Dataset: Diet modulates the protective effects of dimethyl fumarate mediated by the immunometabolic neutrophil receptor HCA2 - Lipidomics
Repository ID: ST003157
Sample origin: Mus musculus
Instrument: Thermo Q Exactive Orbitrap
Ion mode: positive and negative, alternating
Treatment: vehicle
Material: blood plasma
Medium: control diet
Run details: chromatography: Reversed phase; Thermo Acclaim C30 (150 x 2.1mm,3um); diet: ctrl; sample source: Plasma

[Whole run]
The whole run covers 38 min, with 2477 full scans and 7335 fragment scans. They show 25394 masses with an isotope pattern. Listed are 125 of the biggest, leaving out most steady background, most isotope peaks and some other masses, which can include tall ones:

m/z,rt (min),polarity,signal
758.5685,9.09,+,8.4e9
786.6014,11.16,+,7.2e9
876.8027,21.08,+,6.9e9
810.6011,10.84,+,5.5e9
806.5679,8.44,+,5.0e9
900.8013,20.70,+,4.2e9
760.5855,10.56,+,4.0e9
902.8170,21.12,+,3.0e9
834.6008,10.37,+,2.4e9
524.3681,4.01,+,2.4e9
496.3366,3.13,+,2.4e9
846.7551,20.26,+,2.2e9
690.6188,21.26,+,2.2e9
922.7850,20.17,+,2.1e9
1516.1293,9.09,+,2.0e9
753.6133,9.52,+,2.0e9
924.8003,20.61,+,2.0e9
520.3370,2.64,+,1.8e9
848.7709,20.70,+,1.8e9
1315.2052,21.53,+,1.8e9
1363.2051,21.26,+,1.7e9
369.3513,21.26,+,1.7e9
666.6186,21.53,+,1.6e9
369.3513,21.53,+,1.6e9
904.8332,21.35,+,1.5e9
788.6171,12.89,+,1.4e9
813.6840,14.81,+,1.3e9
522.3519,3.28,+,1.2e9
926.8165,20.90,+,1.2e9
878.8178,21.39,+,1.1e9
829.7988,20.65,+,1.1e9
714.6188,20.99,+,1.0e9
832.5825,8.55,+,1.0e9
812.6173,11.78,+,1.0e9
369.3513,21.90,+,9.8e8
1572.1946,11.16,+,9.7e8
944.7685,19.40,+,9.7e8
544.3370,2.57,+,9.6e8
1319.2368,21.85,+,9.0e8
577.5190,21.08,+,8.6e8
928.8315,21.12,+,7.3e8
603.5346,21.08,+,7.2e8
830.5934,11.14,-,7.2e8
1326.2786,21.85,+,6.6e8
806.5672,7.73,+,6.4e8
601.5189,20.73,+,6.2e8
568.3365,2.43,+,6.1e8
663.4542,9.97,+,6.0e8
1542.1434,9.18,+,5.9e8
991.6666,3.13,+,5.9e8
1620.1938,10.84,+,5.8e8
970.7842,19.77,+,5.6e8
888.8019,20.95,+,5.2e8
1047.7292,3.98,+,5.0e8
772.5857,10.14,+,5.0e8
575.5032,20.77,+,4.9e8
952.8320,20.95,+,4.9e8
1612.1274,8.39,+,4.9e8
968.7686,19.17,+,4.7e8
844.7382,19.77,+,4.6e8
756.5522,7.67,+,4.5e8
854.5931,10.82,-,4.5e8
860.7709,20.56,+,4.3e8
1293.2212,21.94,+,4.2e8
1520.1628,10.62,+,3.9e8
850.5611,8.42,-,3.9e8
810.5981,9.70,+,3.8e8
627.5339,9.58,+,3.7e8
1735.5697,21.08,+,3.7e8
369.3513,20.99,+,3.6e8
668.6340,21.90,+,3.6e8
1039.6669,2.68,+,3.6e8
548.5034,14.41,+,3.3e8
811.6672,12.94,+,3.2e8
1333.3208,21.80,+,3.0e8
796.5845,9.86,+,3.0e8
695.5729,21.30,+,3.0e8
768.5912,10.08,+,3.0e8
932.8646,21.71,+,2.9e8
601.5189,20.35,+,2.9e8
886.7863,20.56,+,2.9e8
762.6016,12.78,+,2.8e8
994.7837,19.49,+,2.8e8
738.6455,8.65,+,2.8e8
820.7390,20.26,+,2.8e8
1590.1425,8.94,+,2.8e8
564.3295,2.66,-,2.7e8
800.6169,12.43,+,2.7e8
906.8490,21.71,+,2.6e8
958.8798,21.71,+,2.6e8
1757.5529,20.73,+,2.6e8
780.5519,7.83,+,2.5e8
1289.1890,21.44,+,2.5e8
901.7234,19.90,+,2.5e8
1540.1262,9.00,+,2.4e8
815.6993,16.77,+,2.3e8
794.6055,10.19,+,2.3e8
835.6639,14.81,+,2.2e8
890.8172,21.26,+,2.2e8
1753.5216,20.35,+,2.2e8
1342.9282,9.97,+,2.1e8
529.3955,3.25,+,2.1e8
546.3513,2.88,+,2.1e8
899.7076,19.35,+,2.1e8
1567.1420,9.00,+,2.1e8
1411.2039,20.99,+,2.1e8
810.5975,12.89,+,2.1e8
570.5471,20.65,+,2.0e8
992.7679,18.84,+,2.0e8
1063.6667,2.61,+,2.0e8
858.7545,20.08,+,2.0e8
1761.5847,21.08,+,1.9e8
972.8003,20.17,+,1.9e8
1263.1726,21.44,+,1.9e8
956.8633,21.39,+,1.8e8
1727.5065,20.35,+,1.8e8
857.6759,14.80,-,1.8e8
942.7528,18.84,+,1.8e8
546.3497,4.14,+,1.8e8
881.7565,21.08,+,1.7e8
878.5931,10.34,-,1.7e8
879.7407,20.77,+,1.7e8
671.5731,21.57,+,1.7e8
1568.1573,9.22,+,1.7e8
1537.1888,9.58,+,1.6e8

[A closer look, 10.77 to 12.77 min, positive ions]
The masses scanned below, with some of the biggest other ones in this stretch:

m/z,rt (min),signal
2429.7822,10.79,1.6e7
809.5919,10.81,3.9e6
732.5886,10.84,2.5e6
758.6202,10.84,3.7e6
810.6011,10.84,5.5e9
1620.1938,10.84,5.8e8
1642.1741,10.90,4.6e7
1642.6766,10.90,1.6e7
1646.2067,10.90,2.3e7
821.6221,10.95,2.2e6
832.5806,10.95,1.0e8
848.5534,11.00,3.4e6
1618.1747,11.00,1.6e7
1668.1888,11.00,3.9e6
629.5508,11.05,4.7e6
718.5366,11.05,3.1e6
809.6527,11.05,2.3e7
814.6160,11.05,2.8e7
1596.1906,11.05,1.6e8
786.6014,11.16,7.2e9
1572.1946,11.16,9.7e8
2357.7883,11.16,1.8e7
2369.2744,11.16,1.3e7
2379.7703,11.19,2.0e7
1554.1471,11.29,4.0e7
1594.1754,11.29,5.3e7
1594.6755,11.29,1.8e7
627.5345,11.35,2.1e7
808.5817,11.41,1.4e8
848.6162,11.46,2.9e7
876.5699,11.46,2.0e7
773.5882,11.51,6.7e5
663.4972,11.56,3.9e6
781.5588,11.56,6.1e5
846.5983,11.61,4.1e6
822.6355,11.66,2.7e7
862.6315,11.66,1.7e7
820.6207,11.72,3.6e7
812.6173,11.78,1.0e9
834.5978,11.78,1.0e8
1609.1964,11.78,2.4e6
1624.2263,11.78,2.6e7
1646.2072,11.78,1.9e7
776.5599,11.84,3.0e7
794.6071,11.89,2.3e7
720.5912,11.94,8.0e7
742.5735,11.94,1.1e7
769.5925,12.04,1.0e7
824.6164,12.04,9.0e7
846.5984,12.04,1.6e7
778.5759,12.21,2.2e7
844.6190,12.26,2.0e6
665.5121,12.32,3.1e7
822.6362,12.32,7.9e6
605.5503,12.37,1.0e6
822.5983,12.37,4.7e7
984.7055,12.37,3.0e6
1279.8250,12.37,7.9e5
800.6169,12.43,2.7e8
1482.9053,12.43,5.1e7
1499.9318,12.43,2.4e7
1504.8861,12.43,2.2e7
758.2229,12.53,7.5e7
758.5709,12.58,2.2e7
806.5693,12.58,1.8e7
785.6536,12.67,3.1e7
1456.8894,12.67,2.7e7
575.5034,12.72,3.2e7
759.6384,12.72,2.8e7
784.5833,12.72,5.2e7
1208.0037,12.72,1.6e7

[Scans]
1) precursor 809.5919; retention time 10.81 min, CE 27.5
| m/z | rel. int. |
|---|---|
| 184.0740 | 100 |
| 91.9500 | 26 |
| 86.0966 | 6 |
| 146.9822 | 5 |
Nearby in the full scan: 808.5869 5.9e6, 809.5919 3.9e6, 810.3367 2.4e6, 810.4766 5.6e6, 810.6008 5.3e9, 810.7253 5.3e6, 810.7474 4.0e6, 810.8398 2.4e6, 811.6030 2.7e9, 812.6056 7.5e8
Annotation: Tentative composition C44H84NNaO8P+. The selected precursor is its M+1 isotope peak. Confidence 0.62.

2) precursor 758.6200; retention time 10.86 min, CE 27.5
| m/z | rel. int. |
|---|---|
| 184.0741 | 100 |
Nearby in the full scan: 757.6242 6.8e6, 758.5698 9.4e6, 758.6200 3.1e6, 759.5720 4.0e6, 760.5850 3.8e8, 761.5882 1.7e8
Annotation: Probably SM 38:2;O2, C43H85N2O6P, as [M+H]+. The selected precursor is its M+1 isotope peak. Confidence 0.77. The spectrum may be mixed.

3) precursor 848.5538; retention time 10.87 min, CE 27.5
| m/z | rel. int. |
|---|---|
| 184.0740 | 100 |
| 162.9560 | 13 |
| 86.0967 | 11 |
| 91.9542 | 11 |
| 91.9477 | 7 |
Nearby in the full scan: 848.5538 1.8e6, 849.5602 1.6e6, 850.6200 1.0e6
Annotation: Probably PC 38:4, C46H84NO8P, as [M+K]+. This ion alone may not settle the call. Confidence 0.89.
Peaks: 86.0967 C5H12N+; 162.9560 C2H5KO4P+

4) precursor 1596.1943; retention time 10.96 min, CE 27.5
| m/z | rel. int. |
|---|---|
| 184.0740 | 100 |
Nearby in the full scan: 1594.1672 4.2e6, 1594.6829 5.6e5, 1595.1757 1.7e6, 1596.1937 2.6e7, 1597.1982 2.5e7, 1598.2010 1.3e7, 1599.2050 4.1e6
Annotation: Tentative composition C90H169N2O16P2+.
Peaks: 184.0740 C5H15NO4P+

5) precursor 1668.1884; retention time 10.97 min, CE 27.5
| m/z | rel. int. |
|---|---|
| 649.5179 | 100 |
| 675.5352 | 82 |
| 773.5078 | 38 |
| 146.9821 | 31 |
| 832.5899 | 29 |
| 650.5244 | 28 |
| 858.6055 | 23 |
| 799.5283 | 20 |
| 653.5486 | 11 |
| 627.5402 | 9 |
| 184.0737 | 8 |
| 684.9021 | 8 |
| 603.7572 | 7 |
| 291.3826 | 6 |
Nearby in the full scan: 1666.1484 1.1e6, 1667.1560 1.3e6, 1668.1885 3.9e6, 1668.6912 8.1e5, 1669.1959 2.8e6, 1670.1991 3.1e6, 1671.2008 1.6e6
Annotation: Tentative composition C96H169N2O16P2+. This ion alone may not settle the call. Much of the strong signal is not assigned to this ion.

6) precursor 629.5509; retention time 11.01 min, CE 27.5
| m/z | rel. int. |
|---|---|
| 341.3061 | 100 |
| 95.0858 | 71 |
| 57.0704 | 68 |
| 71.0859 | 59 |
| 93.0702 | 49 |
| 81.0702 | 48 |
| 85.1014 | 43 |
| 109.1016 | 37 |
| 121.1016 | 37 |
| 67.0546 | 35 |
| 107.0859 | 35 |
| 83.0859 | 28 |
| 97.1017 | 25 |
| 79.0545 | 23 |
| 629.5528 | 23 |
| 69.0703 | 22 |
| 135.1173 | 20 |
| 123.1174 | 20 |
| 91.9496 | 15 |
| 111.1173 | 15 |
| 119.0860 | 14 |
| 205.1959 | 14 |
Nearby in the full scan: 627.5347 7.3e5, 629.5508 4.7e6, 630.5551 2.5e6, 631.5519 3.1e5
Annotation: Tentative composition C41H73O4+. Confidence 0.74.
Peaks: 57.0704 C4H9+; 67.0546 C5H7+; 69.0703 C5H9+; 71.0859 C5H11+; 79.0545 C6H7+; 81.0702 C6H9+; 83.0859 C6H11+; 85.1014 C6H13+; 93.0702 C7H9+; 95.0858 C7H11+; 97.1017 C7H13+; 107.0859 C8H11+; 109.1016 C8H13+; 111.1173 C8H15+; 119.0860 C9H11+; 121.1016 C9H13+; 123.1174 C9H15+; 135.1173 C10H15+; 205.1959 C15H25+; 341.3061 C21H41O3+; 629.5528 precursor

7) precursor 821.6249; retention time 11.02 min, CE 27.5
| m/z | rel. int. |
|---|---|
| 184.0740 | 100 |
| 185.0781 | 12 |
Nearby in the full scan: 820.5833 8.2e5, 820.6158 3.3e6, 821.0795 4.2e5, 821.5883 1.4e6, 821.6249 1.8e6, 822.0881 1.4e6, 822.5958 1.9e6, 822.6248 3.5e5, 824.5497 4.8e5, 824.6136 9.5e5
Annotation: Probably PC O-40:6, C48H86NO7P, as [M+H]+. The selected precursor is its M+1 isotope peak. Confidence 0.79. The spectrum may be mixed.

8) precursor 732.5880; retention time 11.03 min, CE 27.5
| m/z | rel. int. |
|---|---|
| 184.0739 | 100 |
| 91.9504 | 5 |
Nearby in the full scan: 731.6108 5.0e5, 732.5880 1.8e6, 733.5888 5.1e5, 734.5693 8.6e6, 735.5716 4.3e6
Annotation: Level 3: PC O-33:1 | C41H82NO7P | [M+H]+.
Peaks: 184.0739 C5H15NO4P+

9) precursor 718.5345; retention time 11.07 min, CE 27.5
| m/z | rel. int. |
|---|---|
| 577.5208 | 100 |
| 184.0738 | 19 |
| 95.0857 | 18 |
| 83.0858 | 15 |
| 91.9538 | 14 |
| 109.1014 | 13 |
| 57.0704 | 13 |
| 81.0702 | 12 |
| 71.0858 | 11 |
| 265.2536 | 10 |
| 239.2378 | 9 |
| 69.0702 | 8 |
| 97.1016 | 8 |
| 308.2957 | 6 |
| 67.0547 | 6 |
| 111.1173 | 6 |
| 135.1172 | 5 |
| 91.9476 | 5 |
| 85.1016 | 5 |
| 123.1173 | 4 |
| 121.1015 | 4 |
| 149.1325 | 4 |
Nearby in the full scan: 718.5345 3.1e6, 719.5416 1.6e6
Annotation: Composition C39H77NO8P+; not identified further. Confidence 1.00. Likely class: Glycerophospholipids.
Peaks: 57.0704 C4H9+; 67.0547 C5H7+; 69.0702 C5H9+; 71.0858 C5H11+; 81.0702 C6H9+; 83.0858 C6H11+; 85.1016 C6H13+; 95.0857 C7H11+; 97.1016 C7H13+; 109.1014 C8H13+; 111.1173 C8H15+; 121.1015 C9H13+; 123.1173 C9H15+; 135.1172 C10H15+; 149.1325 C11H17+; 184.0738 C5H15NO4P+; 239.2378 C16H31O+; 265.2536 C18H33O+; 308.2957 C20H38NO+; 577.5208 C37H69O4+

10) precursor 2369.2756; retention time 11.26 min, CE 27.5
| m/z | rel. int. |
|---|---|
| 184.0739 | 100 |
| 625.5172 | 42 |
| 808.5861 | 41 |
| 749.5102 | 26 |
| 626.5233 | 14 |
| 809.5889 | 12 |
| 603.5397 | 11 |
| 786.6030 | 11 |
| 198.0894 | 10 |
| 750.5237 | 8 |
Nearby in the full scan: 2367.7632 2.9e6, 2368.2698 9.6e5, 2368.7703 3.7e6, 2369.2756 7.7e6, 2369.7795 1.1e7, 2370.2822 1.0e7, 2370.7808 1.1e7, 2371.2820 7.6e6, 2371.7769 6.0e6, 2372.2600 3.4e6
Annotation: Reads as multiply charged ion. This ion alone may not settle the call. Confidence 0.90.

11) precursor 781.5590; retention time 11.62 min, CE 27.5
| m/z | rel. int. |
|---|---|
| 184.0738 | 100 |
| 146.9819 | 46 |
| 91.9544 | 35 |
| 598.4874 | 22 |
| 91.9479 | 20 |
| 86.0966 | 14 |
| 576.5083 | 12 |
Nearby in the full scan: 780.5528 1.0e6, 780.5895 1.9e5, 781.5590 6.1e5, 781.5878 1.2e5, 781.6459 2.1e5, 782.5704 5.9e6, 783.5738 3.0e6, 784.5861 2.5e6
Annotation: Tentatively the lipid PC 36:5 (C44H78NO8P, [M+H]+). The selected precursor is its M+1 isotope peak. Confidence 0.58.

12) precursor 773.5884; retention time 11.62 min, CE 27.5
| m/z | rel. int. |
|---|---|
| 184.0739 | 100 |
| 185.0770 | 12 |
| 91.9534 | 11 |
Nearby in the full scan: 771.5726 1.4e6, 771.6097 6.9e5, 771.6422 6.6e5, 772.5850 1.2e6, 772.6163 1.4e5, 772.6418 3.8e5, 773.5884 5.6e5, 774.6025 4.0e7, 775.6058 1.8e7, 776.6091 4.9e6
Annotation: Tentative composition C43H83NO8P+.

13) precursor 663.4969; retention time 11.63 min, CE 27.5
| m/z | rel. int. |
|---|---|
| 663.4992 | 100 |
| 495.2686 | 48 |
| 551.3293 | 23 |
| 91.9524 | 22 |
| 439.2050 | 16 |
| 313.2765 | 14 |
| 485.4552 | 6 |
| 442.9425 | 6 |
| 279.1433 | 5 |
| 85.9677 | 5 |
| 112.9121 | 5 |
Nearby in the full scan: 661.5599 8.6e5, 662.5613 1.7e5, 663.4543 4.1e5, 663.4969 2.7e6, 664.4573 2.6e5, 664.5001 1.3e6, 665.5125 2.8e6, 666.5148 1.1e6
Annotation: Tentative composition C36H68N2NaO7+. This spectrum alone may not be enough to confirm it.

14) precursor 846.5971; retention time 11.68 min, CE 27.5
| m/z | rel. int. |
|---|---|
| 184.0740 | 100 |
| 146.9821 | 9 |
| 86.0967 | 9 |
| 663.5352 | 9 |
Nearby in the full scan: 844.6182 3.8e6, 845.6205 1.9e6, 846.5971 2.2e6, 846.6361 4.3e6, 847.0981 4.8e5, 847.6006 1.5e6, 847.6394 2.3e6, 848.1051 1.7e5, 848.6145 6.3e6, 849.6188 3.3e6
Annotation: Composition C47H86NNaO8P+; not identified further. Confidence 0.92. Likely class: Glycerophospholipids.
Peaks: 86.0967 C5H12N+; 146.9821 C2H5NaO4P+

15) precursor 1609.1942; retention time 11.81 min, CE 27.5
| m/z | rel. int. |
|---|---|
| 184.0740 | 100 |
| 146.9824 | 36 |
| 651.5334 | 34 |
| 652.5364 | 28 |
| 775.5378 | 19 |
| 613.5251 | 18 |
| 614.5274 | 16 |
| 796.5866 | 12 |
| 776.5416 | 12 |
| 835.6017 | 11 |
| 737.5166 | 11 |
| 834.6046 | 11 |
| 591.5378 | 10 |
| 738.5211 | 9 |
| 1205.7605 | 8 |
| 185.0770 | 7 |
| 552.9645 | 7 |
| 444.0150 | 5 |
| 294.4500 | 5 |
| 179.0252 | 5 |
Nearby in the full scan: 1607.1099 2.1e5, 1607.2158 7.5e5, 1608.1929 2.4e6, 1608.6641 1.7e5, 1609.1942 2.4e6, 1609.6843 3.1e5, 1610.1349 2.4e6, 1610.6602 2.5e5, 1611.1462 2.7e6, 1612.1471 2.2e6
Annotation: Composition C90H168N3O16P2+; not identified further. This ion alone may not settle the call. Much of the strong signal is not assigned to this ion.

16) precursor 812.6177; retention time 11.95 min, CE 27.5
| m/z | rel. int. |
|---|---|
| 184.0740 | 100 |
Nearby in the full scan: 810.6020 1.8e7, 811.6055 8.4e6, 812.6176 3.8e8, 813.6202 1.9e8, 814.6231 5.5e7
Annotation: Lipid PC 38:3 (C46H86NO8P, [M+H]+); chains and positions are not fixed. Confidence 0.96.
Peaks: 184.0740 C5H15NO4P+

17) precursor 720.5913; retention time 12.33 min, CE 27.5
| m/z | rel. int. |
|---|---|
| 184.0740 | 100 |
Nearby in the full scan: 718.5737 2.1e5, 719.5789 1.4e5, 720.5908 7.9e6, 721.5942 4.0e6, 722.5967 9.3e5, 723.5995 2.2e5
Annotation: Probably PC O-32:0, C40H82NO7P, as [M+H]+. Confidence 0.86.
Peaks: 184.0740 C5H15NO4P+

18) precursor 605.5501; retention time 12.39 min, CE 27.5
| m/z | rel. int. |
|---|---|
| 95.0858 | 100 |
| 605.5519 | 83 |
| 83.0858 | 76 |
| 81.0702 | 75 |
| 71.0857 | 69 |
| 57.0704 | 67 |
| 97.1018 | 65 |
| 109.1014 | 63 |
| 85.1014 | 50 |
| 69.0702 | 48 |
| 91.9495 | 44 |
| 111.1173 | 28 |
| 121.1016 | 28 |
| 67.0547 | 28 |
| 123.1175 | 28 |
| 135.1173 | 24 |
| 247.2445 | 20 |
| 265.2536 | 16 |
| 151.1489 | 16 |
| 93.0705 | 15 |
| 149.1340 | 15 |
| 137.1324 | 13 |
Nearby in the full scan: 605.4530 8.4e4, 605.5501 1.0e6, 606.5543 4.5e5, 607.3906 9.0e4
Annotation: C39H73O4+; most likely C39H74O5 as [M+H-H2O]+. No structure assigned. Confidence 0.95. Likely class: Glycerolipids.
Peaks: 57.0704 C4H9+; 67.0547 C5H7+; 69.0702 C5H9+; 71.0857 C5H11+; 81.0702 C6H9+; 83.0858 C6H11+; 85.1014 C6H13+; 93.0705 C7H9+; 95.0858 C7H11+; 97.1018 C7H13+; 109.1014 C8H13+; 111.1173 C8H15+; 121.1016 C9H13+; 123.1175 C9H15+; 135.1173 C10H15+; 137.1324 C10H17+; 149.1340 C11H17+; 151.1489 C11H19+; 247.2445 C18H31+; 265.2536 C18H33O+; 605.5519 precursor

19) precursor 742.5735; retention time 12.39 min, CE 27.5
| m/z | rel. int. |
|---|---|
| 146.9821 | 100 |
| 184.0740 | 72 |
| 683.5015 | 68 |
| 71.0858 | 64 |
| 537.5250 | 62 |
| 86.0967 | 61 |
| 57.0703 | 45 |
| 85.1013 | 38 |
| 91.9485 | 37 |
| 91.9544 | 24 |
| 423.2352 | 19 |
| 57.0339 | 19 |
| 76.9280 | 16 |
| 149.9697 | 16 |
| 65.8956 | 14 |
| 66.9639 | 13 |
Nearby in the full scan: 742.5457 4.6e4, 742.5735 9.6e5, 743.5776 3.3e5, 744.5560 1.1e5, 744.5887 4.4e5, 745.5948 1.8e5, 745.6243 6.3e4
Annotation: Elutes with scan 17, and the two masses fit one molecule, C40H82NO7P, as [M+H]+ there and [M+Na]+ here. The ion is then C40H82NNaO7P+.
Peaks: 57.0339 C3H5O+; 57.0703 C4H9+; 71.0858 C5H11+; 85.1013 C6H13+; 86.0967 C5H12N+; 146.9821 C2H5NaO4P+; 537.5250 C35H69O3+; 683.5015 C37H73NaO7P+

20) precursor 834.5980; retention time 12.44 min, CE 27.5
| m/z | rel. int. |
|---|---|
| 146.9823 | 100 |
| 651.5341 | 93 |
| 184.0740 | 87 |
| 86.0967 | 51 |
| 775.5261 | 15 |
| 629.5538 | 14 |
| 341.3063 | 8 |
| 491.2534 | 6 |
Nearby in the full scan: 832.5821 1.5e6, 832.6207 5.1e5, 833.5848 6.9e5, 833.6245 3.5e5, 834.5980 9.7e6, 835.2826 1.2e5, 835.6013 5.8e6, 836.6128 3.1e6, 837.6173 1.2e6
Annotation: This mass peaks at the same time as that of scan 16, and together they fit one molecule, C46H86NO8P, as [M+H]+ there and [M+Na]+ here. That would make the ion C46H86NNaO8P+.
Peaks: 86.0967 C5H12N+; 146.9823 C2H5NaO4P+; 341.3063 C21H41O3+; 491.2534 C25H41NaO6P+; 775.5261 C43H77NaO8P+

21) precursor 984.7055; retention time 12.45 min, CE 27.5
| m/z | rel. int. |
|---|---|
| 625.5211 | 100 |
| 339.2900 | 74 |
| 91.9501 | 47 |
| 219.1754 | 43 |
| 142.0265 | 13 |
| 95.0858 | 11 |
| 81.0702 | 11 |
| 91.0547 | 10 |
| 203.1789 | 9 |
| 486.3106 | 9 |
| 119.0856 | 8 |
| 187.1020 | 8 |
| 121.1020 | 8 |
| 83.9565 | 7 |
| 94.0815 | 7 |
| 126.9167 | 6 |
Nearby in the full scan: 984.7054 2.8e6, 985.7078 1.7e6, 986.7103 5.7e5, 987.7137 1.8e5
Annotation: Fragments with one fitting formula: 121.1020 C9H13+, 119.0856 C9H11+, 95.0858 C7H11+, 91.0547 C7H7+, 81.0702 C6H9+.

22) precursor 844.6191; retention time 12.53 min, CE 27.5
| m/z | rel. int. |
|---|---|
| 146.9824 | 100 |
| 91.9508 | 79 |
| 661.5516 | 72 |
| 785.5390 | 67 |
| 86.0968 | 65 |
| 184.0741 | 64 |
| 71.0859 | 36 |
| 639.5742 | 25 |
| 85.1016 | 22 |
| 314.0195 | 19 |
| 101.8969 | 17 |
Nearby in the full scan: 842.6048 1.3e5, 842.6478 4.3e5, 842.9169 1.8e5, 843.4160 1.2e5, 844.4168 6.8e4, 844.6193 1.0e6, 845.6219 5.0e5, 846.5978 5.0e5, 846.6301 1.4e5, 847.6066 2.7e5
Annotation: Probably PC O-40:5, C48H88NO7P, as [M+Na]+. Confidence 0.89.
Peaks: 71.0859 C5H11+; 85.1016 C6H13+; 86.0968 C5H12N+; 146.9824 C2H5NaO4P+

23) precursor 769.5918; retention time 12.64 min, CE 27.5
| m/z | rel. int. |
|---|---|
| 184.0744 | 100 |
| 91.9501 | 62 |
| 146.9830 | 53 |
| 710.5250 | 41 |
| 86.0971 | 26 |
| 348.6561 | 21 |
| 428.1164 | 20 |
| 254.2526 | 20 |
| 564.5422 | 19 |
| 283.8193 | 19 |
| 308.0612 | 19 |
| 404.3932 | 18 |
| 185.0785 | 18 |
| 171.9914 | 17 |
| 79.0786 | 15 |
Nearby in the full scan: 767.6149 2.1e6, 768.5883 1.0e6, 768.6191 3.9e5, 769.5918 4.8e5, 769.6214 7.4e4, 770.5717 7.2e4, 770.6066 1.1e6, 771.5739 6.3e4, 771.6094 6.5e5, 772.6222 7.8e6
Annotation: Tentative composition C43H82N2O7P+. This ion alone may not settle the call.

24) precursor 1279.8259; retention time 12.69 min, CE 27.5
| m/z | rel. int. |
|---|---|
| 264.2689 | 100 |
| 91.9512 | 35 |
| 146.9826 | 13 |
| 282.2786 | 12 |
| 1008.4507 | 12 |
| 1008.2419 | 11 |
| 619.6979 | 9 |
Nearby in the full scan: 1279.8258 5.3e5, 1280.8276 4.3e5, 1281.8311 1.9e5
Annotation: C65H119N2O22+; most likely C65H118N2O22 as [M+H]+. No structure assigned. Confidence 0.74.
Possible structures for C65H118N2O22 [M+H]+ (probability): CCCCCCCCC=CCCCCCCCCCCCCCC(=O)NC(COC1OC(CO)C(OC2OC(CO)C(O)C(OC3(C(=O)O)CC(O)C(NC(=O)CO)C(C(O)C(O)CO)O3)C2O)C(O)C1O)C(O)C=CCCCCCCCCCCCCC (0.14); something else (0.86)
Peaks: 264.2689 C18H34N+; 282.2786 C18H36NO+

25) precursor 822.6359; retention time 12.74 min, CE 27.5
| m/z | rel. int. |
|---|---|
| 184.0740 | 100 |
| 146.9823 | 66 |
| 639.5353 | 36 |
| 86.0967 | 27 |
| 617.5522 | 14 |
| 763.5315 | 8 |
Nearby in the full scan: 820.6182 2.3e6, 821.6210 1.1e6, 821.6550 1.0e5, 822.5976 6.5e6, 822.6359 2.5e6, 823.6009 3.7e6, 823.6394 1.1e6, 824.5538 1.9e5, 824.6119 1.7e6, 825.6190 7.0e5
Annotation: This mass peaks at the same time as that of scan 22, and together they fit one molecule, C48H88NO7P, as [M+Na]+ there and [M+H]+ here. So this ion is probably C48H89NO7P+.
Peaks: 86.0967 C5H12N+; 184.0740 C5H15NO4P+; 617.5522 C40H73O4+

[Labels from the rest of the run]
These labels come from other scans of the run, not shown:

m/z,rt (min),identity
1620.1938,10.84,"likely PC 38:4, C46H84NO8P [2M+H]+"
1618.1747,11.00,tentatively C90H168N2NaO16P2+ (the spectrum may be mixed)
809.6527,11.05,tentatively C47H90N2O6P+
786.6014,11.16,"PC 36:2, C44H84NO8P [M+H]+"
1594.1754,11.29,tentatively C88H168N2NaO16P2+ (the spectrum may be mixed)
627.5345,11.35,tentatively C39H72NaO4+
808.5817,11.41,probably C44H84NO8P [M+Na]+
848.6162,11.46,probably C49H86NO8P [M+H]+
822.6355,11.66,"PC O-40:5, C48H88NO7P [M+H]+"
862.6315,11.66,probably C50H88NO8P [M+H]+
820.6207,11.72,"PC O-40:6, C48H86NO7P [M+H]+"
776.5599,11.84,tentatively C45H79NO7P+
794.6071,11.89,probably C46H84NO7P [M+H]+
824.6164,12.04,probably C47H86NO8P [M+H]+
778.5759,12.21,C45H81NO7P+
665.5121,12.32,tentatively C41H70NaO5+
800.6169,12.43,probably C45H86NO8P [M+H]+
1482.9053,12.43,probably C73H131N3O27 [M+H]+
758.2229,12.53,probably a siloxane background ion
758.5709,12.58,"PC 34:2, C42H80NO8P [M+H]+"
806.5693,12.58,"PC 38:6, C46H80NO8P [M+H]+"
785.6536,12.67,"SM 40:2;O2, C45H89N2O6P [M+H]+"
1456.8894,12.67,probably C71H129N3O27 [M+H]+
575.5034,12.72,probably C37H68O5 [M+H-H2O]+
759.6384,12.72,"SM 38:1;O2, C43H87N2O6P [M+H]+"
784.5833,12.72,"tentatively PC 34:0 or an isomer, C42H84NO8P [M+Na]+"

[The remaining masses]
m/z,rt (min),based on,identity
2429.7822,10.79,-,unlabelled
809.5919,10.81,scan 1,perhaps an isotope peak of C44H84NNaO8P+
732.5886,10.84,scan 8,"PC O-33:1, C41H82NO7P [M+H]+"
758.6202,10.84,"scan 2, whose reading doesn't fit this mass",unlabelled
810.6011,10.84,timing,probably [M+H]+ of the molecule that gives 1620.1938 (likely PC 38:4)
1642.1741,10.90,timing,probably [2M+Na]+ of the molecule that gives 1620.1938 (likely PC 38:4)
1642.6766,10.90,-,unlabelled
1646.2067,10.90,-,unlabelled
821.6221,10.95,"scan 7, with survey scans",probably an isotope peak of 820.6188
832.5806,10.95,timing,probably [M+Na]+ of the molecule that gives 848.5534 (likely PC 38:4)
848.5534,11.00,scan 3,"likely PC 38:4, C46H84NO8P [M+K]+"
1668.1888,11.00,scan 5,tentatively C96H169N2O16P2+ (the spectrum may be mixed)
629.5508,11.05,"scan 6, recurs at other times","tentatively C41H73O4+ (perhaps background, or a peak's tail)"
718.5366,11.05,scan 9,C39H77NO8P+
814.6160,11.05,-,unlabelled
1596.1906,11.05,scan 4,tentatively C90H169N2O16P2+
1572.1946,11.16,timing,probably [2M+H]+ of the molecule that gives 786.6014 (PC 36:2)
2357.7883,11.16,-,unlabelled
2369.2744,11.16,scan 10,probably a multiply charged ion
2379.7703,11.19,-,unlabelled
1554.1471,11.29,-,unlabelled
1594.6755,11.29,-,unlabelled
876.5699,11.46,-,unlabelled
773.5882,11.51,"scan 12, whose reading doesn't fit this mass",unlabelled
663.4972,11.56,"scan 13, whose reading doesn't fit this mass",unlabelled
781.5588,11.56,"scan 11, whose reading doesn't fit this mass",unlabelled
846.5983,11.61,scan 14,C47H86NNaO8P+
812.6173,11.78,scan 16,"PC 38:3, C46H86NO8P [M+H]+"
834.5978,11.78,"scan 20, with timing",probably [M+Na]+ of the molecule that gives 812.6173 (PC 38:3)
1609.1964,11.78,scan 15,probably C90H168N3O16P2+ (the spectrum may be mixed)
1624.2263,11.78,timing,probably [2M+H]+ of the molecule that gives 812.6173 (PC 38:3)
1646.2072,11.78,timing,probably [2M+Na]+ of the molecule that gives 812.6173 (PC 38:3)
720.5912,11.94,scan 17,"likely PC O-32:0, C40H82NO7P [M+H]+"
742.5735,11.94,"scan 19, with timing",probably [M+Na]+ of the molecule that gives 720.5912 (likely PC O-32:0)
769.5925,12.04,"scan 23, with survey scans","probably an isotope peak of 768.5889, and not the ion that its scan alone suggests"
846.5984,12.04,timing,probably [M+Na]+ of the molecule that gives 824.6164 (C47H86NO8P)
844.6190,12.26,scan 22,"likely PC O-40:5, C48H88NO7P [M+Na]+"
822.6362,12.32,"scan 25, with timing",probably [M+H]+ of the molecule that gives 844.6190 (likely PC O-40:5)
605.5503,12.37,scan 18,probably C39H74O5 [M+H-H2O]+
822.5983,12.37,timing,probably [M+Na]+ of the molecule that gives 800.6169 (C45H86NO8P)
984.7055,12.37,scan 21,unlabelled
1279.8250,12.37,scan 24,probably C65H118N2O22 [M+H]+
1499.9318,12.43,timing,probably [M+NH4]+ of the molecule that gives 1482.9053 (C73H131N3O27)
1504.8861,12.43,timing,probably [M+Na]+ of the molecule that gives 1482.9053 (C73H131N3O27)
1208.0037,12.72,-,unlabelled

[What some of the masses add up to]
- At 10.84 min, 3 masses probably come from one molecule, likely PC 38:4 (C46H84NO8P): 1620.1938 [2M+H]+, 810.6011 [M+H]+ and 1642.1741 [2M+Na]+.
- At 11.00 min, 2 masses probably come from one molecule, likely PC 38:4 (C46H84NO8P): 848.5534 [M+K]+ and 832.5806 [M+Na]+.
- At 11.16 min, 2 masses probably come from one molecule, PC 36:2 (C44H84NO8P): 786.6014 [M+H]+ and 1572.1946 [2M+H]+.
- At 11.78 min, 4 masses probably come from one molecule, PC 38:3 (C46H86NO8P): 812.6173 [M+H]+, 834.5978 [M+Na]+, 1624.2263 [2M+H]+ and 1646.2072 [2M+Na]+.
- At 11.94 min, 2 masses probably come from one molecule, likely PC O-32:0 (C40H82NO7P): 720.5912 [M+H]+ and 742.5735 [M+Na]+.
- At 12.04 min, 2 masses probably come from one molecule, C47H86NO8P: 824.6164 [M+H]+ and 846.5984 [M+Na]+.
- At 12.26 min, 2 masses probably come from one molecule, likely PC O-40:5 (C48H88NO7P): 844.6190 [M+Na]+ and 822.6362 [M+H]+.
- At 12.43 min, 2 masses probably come from one molecule, C45H86NO8P: 800.6169 [M+H]+ and 822.5983 [M+Na]+.
- At 12.43 min, 3 masses probably come from one molecule, C73H131N3O27: 1482.9053 [M+H]+, 1504.8861 [M+Na]+ and 1499.9318 [M+NH4]+.